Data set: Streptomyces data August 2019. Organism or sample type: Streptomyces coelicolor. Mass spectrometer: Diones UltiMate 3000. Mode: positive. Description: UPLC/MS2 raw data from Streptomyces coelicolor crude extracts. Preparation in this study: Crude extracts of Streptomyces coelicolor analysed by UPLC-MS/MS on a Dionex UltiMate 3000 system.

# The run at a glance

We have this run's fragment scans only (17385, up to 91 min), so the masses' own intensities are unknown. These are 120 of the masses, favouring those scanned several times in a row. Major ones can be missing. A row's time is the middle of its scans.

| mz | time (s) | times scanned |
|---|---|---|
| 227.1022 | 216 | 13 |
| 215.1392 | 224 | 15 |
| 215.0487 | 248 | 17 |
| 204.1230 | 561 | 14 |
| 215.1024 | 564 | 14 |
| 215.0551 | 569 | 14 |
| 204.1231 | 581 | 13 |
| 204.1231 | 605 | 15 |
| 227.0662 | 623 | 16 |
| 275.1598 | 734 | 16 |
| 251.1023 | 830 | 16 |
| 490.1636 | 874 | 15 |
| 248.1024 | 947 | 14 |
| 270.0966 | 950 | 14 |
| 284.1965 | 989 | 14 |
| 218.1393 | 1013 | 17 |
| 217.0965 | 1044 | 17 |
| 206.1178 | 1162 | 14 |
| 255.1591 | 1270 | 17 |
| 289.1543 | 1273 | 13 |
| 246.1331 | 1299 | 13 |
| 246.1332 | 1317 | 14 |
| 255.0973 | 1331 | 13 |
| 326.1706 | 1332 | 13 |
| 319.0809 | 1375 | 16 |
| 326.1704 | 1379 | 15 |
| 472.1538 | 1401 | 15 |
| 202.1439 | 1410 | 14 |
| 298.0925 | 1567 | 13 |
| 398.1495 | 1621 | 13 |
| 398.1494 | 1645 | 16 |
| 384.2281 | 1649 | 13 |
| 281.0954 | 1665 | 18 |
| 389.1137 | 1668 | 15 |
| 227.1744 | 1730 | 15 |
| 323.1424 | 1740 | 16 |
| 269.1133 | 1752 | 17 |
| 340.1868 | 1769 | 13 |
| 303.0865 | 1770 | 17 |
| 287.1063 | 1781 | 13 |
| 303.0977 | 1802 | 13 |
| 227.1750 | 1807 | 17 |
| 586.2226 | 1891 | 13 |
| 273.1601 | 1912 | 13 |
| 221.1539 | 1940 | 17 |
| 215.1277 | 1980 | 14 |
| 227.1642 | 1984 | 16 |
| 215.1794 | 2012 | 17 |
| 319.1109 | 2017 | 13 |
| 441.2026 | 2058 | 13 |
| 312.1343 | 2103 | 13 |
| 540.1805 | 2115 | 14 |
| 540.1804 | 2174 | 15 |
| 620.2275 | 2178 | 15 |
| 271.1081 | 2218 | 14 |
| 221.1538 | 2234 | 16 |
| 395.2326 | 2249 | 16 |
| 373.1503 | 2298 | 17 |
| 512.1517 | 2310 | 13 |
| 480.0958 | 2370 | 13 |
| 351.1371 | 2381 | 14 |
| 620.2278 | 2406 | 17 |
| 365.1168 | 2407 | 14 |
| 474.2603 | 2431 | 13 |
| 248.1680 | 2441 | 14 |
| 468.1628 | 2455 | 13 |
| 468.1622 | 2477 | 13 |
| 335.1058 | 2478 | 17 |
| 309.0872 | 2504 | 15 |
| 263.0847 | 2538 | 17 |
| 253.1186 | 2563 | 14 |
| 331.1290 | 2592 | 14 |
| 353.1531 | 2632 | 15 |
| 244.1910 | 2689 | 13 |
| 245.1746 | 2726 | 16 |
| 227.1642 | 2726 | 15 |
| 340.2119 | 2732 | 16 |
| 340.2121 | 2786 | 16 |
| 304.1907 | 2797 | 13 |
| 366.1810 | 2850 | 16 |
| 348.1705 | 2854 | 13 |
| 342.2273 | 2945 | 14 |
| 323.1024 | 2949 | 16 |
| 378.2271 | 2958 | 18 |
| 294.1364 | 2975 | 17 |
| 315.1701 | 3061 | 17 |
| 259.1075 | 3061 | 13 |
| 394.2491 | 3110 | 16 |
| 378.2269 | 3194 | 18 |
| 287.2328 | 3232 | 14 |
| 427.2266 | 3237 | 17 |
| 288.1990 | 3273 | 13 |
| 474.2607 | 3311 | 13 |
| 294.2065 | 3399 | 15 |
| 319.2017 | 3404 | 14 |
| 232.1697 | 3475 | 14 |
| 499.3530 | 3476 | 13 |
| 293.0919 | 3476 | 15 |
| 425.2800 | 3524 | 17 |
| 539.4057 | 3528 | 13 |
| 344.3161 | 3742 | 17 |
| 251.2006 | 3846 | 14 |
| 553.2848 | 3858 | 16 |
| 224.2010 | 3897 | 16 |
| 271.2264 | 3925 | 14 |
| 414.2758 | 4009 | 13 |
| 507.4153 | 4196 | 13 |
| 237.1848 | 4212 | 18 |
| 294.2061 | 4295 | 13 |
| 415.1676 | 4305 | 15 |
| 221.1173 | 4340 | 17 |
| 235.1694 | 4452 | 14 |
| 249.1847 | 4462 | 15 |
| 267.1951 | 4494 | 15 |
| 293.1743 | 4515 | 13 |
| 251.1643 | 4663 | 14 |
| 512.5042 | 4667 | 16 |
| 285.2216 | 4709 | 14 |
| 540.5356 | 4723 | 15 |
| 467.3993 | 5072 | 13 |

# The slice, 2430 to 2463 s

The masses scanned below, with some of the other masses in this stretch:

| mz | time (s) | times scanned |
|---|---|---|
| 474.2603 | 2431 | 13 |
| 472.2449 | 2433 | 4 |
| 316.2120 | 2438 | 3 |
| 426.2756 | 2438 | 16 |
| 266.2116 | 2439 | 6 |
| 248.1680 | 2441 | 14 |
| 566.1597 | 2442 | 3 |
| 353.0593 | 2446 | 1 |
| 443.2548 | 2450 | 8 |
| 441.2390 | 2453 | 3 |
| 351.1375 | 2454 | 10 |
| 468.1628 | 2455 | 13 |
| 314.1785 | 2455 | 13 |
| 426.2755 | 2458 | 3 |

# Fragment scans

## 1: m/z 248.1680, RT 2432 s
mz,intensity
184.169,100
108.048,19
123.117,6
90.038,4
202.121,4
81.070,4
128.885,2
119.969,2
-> Likely formula C12H25NO2S ([M+H]+, ion C12H26NO2S+).
Assigned peaks:
  m/z 184.169 C11H22NO+
  m/z 123.117 C9H15+
  m/z 108.048 C3H10NOS+
  m/z 90.038 C3H8NS+
  m/z 81.070 C6H9+

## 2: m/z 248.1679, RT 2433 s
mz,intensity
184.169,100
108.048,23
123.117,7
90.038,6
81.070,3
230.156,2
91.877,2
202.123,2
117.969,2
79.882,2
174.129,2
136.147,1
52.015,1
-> Likely formula C12H25NO2S ([M+H]+, ion C12H26NO2S+). Class: Fatty Acyls.
Assigned peaks:
  m/z 184.169 C11H22NO+
  m/z 123.117 C9H15+
  m/z 108.048 C3H10NOS+
  m/z 90.038 C3H8NS+

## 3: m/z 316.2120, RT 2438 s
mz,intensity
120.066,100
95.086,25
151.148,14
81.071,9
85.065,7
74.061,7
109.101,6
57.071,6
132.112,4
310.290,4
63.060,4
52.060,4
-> [M+H]+ of C16H29NO5; a weak lead is 4-hydroxy-2-(3-oxododecanoylamino)butanoic acid, CCCCCCCCCC(=O)CC(=O)NC(CCO)C(=O)O or something close to it.
Assigned peaks:
  m/z 151.148 C11H19+
  m/z 120.066 C4H10NO3+
  m/z 109.101 C8H13+
  m/z 95.086 C7H11+
  m/z 85.065 C5H9O+
  m/z 81.071 C6H9+
  m/z 74.061 C3H8NO+
  m/z 57.071 C4H9+

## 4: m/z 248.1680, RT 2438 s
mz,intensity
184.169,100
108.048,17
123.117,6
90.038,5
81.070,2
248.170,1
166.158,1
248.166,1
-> Likely formula C12H25NO2S ([M+H]+, ion C12H26NO2S+).
Assigned peaks:
  m/z 248.170 precursor
  m/z 248.166 precursor
  m/z 184.169 C11H22NO+
  m/z 123.117 C9H15+
  m/z 108.048 C3H10NOS+
  m/z 90.038 C3H8NS+

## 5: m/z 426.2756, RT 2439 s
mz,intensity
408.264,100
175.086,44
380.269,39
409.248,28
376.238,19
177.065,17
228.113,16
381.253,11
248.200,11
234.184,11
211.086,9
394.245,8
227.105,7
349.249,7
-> Likely formula C25H35N3O3 ([M+H]+, ion C25H36N3O3+).
Assigned peaks:
  m/z 409.248 C25H33N2O3+
  m/z 408.264 C25H34N3O2+
  m/z 381.253 C24H33N2O2+
  m/z 380.269 C24H34N3O+
  m/z 376.238 C24H30N3O+
  m/z 349.249 C20H33N2O3+
  m/z 248.200 C16H26NO+
  m/z 234.184 C15H24NO+
  m/z 228.113 C13H14N3O+
  m/z 211.086 C13H11N2O+
  m/z 177.065 C9H9N2O2+
  m/z 175.086 C10H11N2O+

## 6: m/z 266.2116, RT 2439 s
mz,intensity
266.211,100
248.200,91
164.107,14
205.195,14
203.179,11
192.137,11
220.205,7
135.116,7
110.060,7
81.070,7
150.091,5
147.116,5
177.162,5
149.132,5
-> Likely formula C16H27NO2 ([M+H]+, ion C16H28NO2+).
Assigned peaks:
  m/z 266.211 precursor
  m/z 248.200 C16H26NO+
  m/z 220.205 C15H26N+
  m/z 205.195 C15H25+
  m/z 203.179 C15H23+
  m/z 192.137 C12H18NO+
  m/z 177.162 C13H21+
  m/z 164.107 C10H14NO+
  m/z 150.091 C9H12NO+
  m/z 149.132 C11H17+
  m/z 147.116 C11H15+
  m/z 135.116 C10H15+
  m/z 110.060 C6H8NO+
  m/z 81.070 C6H9+

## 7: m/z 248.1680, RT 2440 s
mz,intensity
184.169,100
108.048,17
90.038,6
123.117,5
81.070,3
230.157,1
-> Likely formula C12H25NO2S ([M+H]+, ion C12H26NO2S+).
Assigned peaks:
  m/z 184.169 C11H22NO+
  m/z 123.117 C9H15+
  m/z 108.048 C3H10NOS+
  m/z 90.038 C3H8NS+

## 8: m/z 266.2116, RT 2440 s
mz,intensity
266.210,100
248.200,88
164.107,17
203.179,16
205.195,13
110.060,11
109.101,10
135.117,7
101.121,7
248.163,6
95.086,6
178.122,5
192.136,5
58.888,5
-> Likely formula C16H27NO2 ([M+H]+, ion C16H28NO2+).
Assigned peaks:
  m/z 266.210 precursor
  m/z 248.200 C16H26NO+
  m/z 205.195 C15H25+
  m/z 203.179 C15H23+
  m/z 178.122 C11H16NO+
  m/z 164.107 C10H14NO+
  m/z 135.117 C10H15+
  m/z 110.060 C6H8NO+
  m/z 109.101 C8H13+
  m/z 95.086 C7H11+

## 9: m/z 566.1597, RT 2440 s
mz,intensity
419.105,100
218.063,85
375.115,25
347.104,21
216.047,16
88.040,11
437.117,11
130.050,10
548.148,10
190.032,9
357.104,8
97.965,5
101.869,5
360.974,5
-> Neutral losses: H2O to 548.148, C5H7NO3 to 437.117. Fragments with one fitting formula: 130.050 C5H8NO3+, 88.040 C3H6NO2+. Formula candidates: C28H28N3O8S+, score 0.15.

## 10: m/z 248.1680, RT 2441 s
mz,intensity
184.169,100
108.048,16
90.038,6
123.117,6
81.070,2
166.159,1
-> Likely formula C12H25NO2S ([M+H]+, ion C12H26NO2S+). Class: Fatty Acyls.
Assigned peaks:
  m/z 184.169 C11H22NO+
  m/z 123.117 C9H15+
  m/z 108.048 C3H10NOS+
  m/z 90.038 C3H8NS+

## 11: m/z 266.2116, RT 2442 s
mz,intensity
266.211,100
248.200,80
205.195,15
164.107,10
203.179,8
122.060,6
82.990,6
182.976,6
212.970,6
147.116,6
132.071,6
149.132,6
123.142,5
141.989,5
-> Likely formula C16H27NO2 ([M+H]+, ion C16H28NO2+).
Assigned peaks:
  m/z 266.211 precursor
  m/z 248.200 C16H26NO+
  m/z 205.195 C15H25+
  m/z 203.179 C15H23+
  m/z 164.107 C10H14NO+
  m/z 149.132 C11H17+
  m/z 147.116 C11H15+
  m/z 122.060 C7H8NO+

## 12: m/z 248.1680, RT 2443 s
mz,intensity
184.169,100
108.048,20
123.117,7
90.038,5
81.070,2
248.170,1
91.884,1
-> Likely formula C12H25NO2S ([M+H]+, ion C12H26NO2S+).
Assigned peaks:
  m/z 248.170 precursor
  m/z 184.169 C11H22NO+
  m/z 123.117 C9H15+
  m/z 108.048 C3H10NOS+
  m/z 90.038 C3H8NS+

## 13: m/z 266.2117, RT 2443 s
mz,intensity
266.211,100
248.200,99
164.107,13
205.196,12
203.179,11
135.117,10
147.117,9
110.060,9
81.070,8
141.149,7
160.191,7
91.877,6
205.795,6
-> Likely formula C16H27NO2 ([M+H]+, ion C16H28NO2+).
Assigned peaks:
  m/z 266.211 precursor
  m/z 248.200 C16H26NO+
  m/z 205.196 C15H25+
  m/z 203.179 C15H23+
  m/z 164.107 C10H14NO+
  m/z 147.117 C11H15+
  m/z 135.117 C10H15+
  m/z 110.060 C6H8NO+
  m/z 81.070 C6H9+

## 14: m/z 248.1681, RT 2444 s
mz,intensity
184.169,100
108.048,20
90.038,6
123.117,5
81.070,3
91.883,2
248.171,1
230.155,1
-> Likely formula C12H25NO2S ([M+H]+, ion C12H26NO2S+). Class: Fatty Acyls.
Assigned peaks:
  m/z 184.169 C11H22NO+
  m/z 123.117 C9H15+
  m/z 108.048 C3H10NOS+
  m/z 90.038 C3H8NS+

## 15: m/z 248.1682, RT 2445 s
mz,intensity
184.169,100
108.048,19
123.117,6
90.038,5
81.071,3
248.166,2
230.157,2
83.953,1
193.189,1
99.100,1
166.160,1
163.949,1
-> Likely formula C12H25NO2S ([M+H]+, ion C12H26NO2S+). Class: Fatty Acyls.
Assigned peaks:
  m/z 248.166 precursor
  m/z 184.169 C11H22NO+
  m/z 123.117 C9H15+
  m/z 108.048 C3H10NOS+
  m/z 90.038 C3H8NS+

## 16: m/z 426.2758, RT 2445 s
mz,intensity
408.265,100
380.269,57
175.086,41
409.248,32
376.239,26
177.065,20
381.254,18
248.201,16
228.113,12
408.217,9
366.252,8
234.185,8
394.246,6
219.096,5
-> Likely formula C25H35N3O3 ([M+H]+, ion C25H36N3O3+).
Assigned peaks:
  m/z 409.248 C25H33N2O3+
  m/z 408.265 C25H34N3O2+
  m/z 394.246 C24H32N3O2+
  m/z 381.254 C24H33N2O2+
  m/z 380.269 C24H34N3O+
  m/z 376.239 C24H30N3O+
  m/z 366.252 C23H32N3O+
  m/z 248.201 C16H26NO+
  m/z 234.185 C15H24NO+
  m/z 228.113 C13H14N3O+
  m/z 177.065 C9H9N2O2+
  m/z 175.086 C10H11N2O+

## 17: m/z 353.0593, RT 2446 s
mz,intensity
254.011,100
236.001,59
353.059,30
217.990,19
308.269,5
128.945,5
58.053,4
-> Tentative composition C18H13N2O4S+.

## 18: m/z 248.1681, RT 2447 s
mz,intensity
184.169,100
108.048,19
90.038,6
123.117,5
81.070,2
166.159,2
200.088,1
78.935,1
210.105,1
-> Likely formula C12H25NO2S ([M+H]+, ion C12H26NO2S+).
Assigned peaks:
  m/z 184.169 C11H22NO+
  m/z 123.117 C9H15+
  m/z 108.048 C3H10NOS+
  m/z 90.038 C3H8NS+

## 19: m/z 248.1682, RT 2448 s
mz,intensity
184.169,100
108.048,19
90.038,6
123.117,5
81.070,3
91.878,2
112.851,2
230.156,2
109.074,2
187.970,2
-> Likely formula C12H25NO2S ([M+H]+, ion C12H26NO2S+).
Assigned peaks:
  m/z 184.169 C11H22NO+
  m/z 123.117 C9H15+
  m/z 108.048 C3H10NOS+
  m/z 90.038 C3H8NS+

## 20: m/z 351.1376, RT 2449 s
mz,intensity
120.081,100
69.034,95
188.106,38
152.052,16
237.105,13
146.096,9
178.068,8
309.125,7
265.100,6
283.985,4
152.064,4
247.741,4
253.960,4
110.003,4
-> Likely formula C17H22N2O4S ([M+H]+, ion C17H23N2O4S+).
Assigned peaks:
  m/z 309.125 C15H21N2O3S+
  m/z 265.100 C13H17N2O2S+
  m/z 237.105 C12H17N2OS+
  m/z 188.106 C12H14NO+
  m/z 178.068 C10H12NS+
  m/z 152.052 C8H10NS+
  m/z 146.096 C10H12N+
  m/z 120.081 C8H10N+
  m/z 69.034 C4H5O+

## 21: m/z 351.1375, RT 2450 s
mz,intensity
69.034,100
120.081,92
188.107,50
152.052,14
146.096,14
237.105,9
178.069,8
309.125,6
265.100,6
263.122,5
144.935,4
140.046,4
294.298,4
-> Likely formula C17H22N2O4S ([M+H]+, ion C17H23N2O4S+).
Assigned peaks:
  m/z 309.125 C15H21N2O3S+
  m/z 265.100 C13H17N2O2S+
  m/z 263.122 C14H19N2OS+
  m/z 237.105 C12H17N2OS+
  m/z 188.107 C12H14NO+
  m/z 178.069 C10H12NS+
  m/z 152.052 C8H10NS+
  m/z 146.096 C10H12N+
  m/z 120.081 C8H10N+
  m/z 69.034 C4H5O+

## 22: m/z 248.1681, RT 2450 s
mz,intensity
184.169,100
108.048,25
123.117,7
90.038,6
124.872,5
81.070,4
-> Likely formula C12H25NO2S ([M+H]+, ion C12H26NO2S+). Class: Fatty Acyls.
Assigned peaks:
  m/z 184.169 C11H22NO+
  m/z 123.117 C9H15+
  m/z 108.048 C3H10NOS+
  m/z 90.038 C3H8NS+

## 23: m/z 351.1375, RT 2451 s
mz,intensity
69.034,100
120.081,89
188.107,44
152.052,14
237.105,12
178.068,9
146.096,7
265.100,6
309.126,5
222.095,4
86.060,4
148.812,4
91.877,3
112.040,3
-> Likely formula C17H22N2O4S ([M+H]+, ion C17H23N2O4S+).
Assigned peaks:
  m/z 309.126 C15H21N2O3S+
  m/z 265.100 C13H17N2O2S+
  m/z 237.105 C12H17N2OS+
  m/z 222.095 C12H16NOS+
  m/z 188.107 C12H14NO+
  m/z 178.068 C10H12NS+
  m/z 152.052 C8H10NS+
  m/z 146.096 C10H12N+
  m/z 120.081 C8H10N+
  m/z 86.060 C4H8NO+
  m/z 69.034 C4H5O+

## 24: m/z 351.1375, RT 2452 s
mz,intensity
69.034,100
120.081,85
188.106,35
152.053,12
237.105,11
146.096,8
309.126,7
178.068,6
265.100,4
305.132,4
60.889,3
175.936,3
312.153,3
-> Likely formula C17H22N2O4S ([M+H]+, ion C17H23N2O4S+).
Assigned peaks:
  m/z 309.126 C15H21N2O3S+
  m/z 265.100 C13H17N2O2S+
  m/z 237.105 C12H17N2OS+
  m/z 188.106 C12H14NO+
  m/z 178.068 C10H12NS+
  m/z 152.053 C8H10NS+
  m/z 146.096 C10H12N+
  m/z 120.081 C8H10N+
  m/z 69.034 C4H5O+

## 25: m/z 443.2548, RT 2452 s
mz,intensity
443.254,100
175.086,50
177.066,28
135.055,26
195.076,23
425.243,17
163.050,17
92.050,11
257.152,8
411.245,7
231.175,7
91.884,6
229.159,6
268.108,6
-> Likely formula C25H34N2O5 ([M+H]+, ion C25H35N2O5+).
Assigned peaks:
  m/z 443.254 precursor
  m/z 425.243 C25H33N2O4+
  m/z 257.152 C17H21O2+
  m/z 231.175 C16H23O+
  m/z 229.159 C16H21O+
  m/z 195.076 C9H11N2O3+
  m/z 177.066 C9H9N2O2+
  m/z 175.086 C10H11N2O+
  m/z 163.050 C8H7N2O2+
  m/z 135.055 C7H7N2O+
  m/z 92.050 C6H6N+

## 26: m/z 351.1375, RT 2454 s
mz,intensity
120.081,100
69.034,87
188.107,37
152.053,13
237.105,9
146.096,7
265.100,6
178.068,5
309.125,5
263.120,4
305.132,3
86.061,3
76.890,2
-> Likely formula C17H22N2O4S ([M+H]+, ion C17H23N2O4S+). Class: Carboxylic acids and derivatives.
Assigned peaks:
  m/z 309.125 C15H21N2O3S+
  m/z 265.100 C13H17N2O2S+
  m/z 237.105 C12H17N2OS+
  m/z 188.107 C12H14NO+
  m/z 178.068 C10H12NS+
  m/z 152.053 C8H10NS+
  m/z 146.096 C10H12N+
  m/z 120.081 C8H10N+
  m/z 69.034 C4H5O+

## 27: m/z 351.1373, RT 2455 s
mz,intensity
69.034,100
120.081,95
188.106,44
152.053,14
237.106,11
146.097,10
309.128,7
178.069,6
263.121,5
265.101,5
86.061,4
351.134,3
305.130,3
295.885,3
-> Likely formula C17H22N2O4S ([M+H]+, ion C17H23N2O4S+).
Assigned peaks:
  m/z 351.134 precursor
  m/z 309.128 C15H21N2O3S+
  m/z 265.101 C13H17N2O2S+
  m/z 263.121 C14H19N2OS+
  m/z 237.106 C12H17N2OS+
  m/z 188.106 C12H14NO+
  m/z 178.069 C10H12NS+
  m/z 152.053 C8H10NS+
  m/z 146.097 C10H12N+
  m/z 120.081 C8H10N+
  m/z 69.034 C4H5O+

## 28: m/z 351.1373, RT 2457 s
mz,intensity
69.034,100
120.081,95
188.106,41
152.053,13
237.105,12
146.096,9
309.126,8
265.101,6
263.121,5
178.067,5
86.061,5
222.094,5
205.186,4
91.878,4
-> Likely formula C17H22N2O4S ([M+H]+, ion C17H23N2O4S+).
Assigned peaks:
  m/z 309.126 C15H21N2O3S+
  m/z 265.101 C13H17N2O2S+
  m/z 263.121 C14H19N2OS+
  m/z 237.105 C12H17N2OS+
  m/z 222.094 C12H16NOS+
  m/z 188.106 C12H14NO+
  m/z 178.067 C10H12NS+
  m/z 152.053 C8H10NS+
  m/z 146.096 C10H12N+
  m/z 120.081 C8H10N+
  m/z 86.061 C4H8NO+
  m/z 69.034 C4H5O+

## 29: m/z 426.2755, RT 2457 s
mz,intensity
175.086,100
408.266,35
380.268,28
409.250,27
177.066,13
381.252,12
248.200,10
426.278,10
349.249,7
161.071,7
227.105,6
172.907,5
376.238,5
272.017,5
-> Ion formula C25H36N3O3+; adduct and structure open.
Assigned peaks:
  m/z 426.278 precursor
  m/z 409.250 C25H33N2O3+
  m/z 408.266 C25H34N3O2+
  m/z 381.252 C24H33N2O2+
  m/z 380.268 C24H34N3O+
  m/z 376.238 C24H30N3O+
  m/z 248.200 C16H26NO+
  m/z 227.105 C15H15O2+
  m/z 177.066 C9H9N2O2+
  m/z 175.086 C10H11N2O+
  m/z 161.071 C9H9N2O+

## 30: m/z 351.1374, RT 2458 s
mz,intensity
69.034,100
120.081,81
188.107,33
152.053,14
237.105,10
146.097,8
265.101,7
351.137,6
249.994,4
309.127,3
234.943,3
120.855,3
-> Likely formula C17H22N2O4S ([M+H]+, ion C17H23N2O4S+).
Assigned peaks:
  m/z 351.137 precursor
  m/z 265.101 C13H17N2O2S+
  m/z 237.105 C12H17N2OS+
  m/z 188.107 C12H14NO+
  m/z 152.053 C8H10NS+
  m/z 146.097 C10H12N+
  m/z 120.081 C8H10N+
  m/z 69.034 C4H5O+

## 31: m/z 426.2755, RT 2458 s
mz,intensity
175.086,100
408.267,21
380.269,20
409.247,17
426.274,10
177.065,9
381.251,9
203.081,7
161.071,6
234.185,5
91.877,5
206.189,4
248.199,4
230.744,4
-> Ion formula C25H36N3O3+; adduct and structure open.
Assigned peaks:
  m/z 426.274 precursor
  m/z 409.247 C25H33N2O3+
  m/z 408.267 C25H34N3O2+
  m/z 381.251 C24H33N2O2+
  m/z 380.269 C24H34N3O+
  m/z 248.199 C16H26NO+
  m/z 234.185 C15H24NO+
  m/z 206.189 C14H24N+
  m/z 203.081 C11H11N2O2+
  m/z 177.065 C9H9N2O2+
  m/z 175.086 C10H11N2O+
  m/z 161.071 C9H9N2O+

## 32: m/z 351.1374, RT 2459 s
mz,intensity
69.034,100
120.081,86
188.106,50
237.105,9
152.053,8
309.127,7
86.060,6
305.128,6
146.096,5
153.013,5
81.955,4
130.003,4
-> Likely formula C17H22N2O4S ([M+H]+, ion C17H23N2O4S+).
Assigned peaks:
  m/z 309.127 C15H21N2O3S+
  m/z 237.105 C12H17N2OS+
  m/z 188.106 C12H14NO+
  m/z 152.053 C8H10NS+
  m/z 146.096 C10H12N+
  m/z 120.081 C8H10N+
  m/z 86.060 C4H8NO+
  m/z 69.034 C4H5O+

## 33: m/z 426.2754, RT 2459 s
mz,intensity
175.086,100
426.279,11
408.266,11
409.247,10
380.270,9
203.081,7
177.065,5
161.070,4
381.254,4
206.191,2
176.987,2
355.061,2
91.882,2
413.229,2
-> Ion formula C25H36N3O3+; adduct and structure open.
Assigned peaks:
  m/z 426.279 precursor
  m/z 409.247 C25H33N2O3+
  m/z 408.266 C25H34N3O2+
  m/z 380.270 C24H34N3O+
  m/z 203.081 C11H11N2O2+
  m/z 177.065 C9H9N2O2+
  m/z 175.086 C10H11N2O+
  m/z 161.070 C9H9N2O+

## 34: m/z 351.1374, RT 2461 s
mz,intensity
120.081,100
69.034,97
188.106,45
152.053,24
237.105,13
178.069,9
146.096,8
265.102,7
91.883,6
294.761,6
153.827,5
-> Likely formula C17H22N2O4S ([M+H]+, ion C17H23N2O4S+). Class: Carboxylic acids and derivatives.
Assigned peaks:
  m/z 265.102 C13H17N2O2S+
  m/z 237.105 C12H17N2OS+
  m/z 188.106 C12H14NO+
  m/z 178.069 C10H12NS+
  m/z 152.053 C8H10NS+
  m/z 146.096 C10H12N+
  m/z 120.081 C8H10N+
  m/z 69.034 C4H5O+

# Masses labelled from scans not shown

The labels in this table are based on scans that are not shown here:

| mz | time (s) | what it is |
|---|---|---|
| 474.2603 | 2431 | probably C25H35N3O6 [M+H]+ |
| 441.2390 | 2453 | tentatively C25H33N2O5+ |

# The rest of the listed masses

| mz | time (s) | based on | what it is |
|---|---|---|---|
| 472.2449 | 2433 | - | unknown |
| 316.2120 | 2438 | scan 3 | tentatively 4-hydroxy-2-(3-oxododecanoylamino)butanoic acid or an isomer, C16H29NO5 [M+H]+ |
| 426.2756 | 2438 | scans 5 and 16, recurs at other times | probably C25H35N3O3 [M+H]+ (perhaps background, or a peak's tail) |
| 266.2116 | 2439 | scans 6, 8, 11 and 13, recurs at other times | probably C16H27NO2 [M+H]+ (perhaps background, or a peak's tail) |
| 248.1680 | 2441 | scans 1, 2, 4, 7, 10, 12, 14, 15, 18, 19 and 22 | probably C12H25NO2S [M+H]+ |
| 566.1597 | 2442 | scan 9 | unknown |
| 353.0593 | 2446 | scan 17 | tentatively C18H13N2O4S+ |
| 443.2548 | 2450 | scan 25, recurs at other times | probably C25H34N2O5 [M+H]+ (perhaps background, or a peak's tail) |
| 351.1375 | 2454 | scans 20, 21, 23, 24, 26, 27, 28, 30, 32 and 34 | probably C17H22N2O4S [M+H]+ |
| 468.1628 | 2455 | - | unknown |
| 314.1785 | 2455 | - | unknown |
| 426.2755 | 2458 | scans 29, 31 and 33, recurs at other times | C25H36N3O3+ (perhaps background, or a peak's tail) |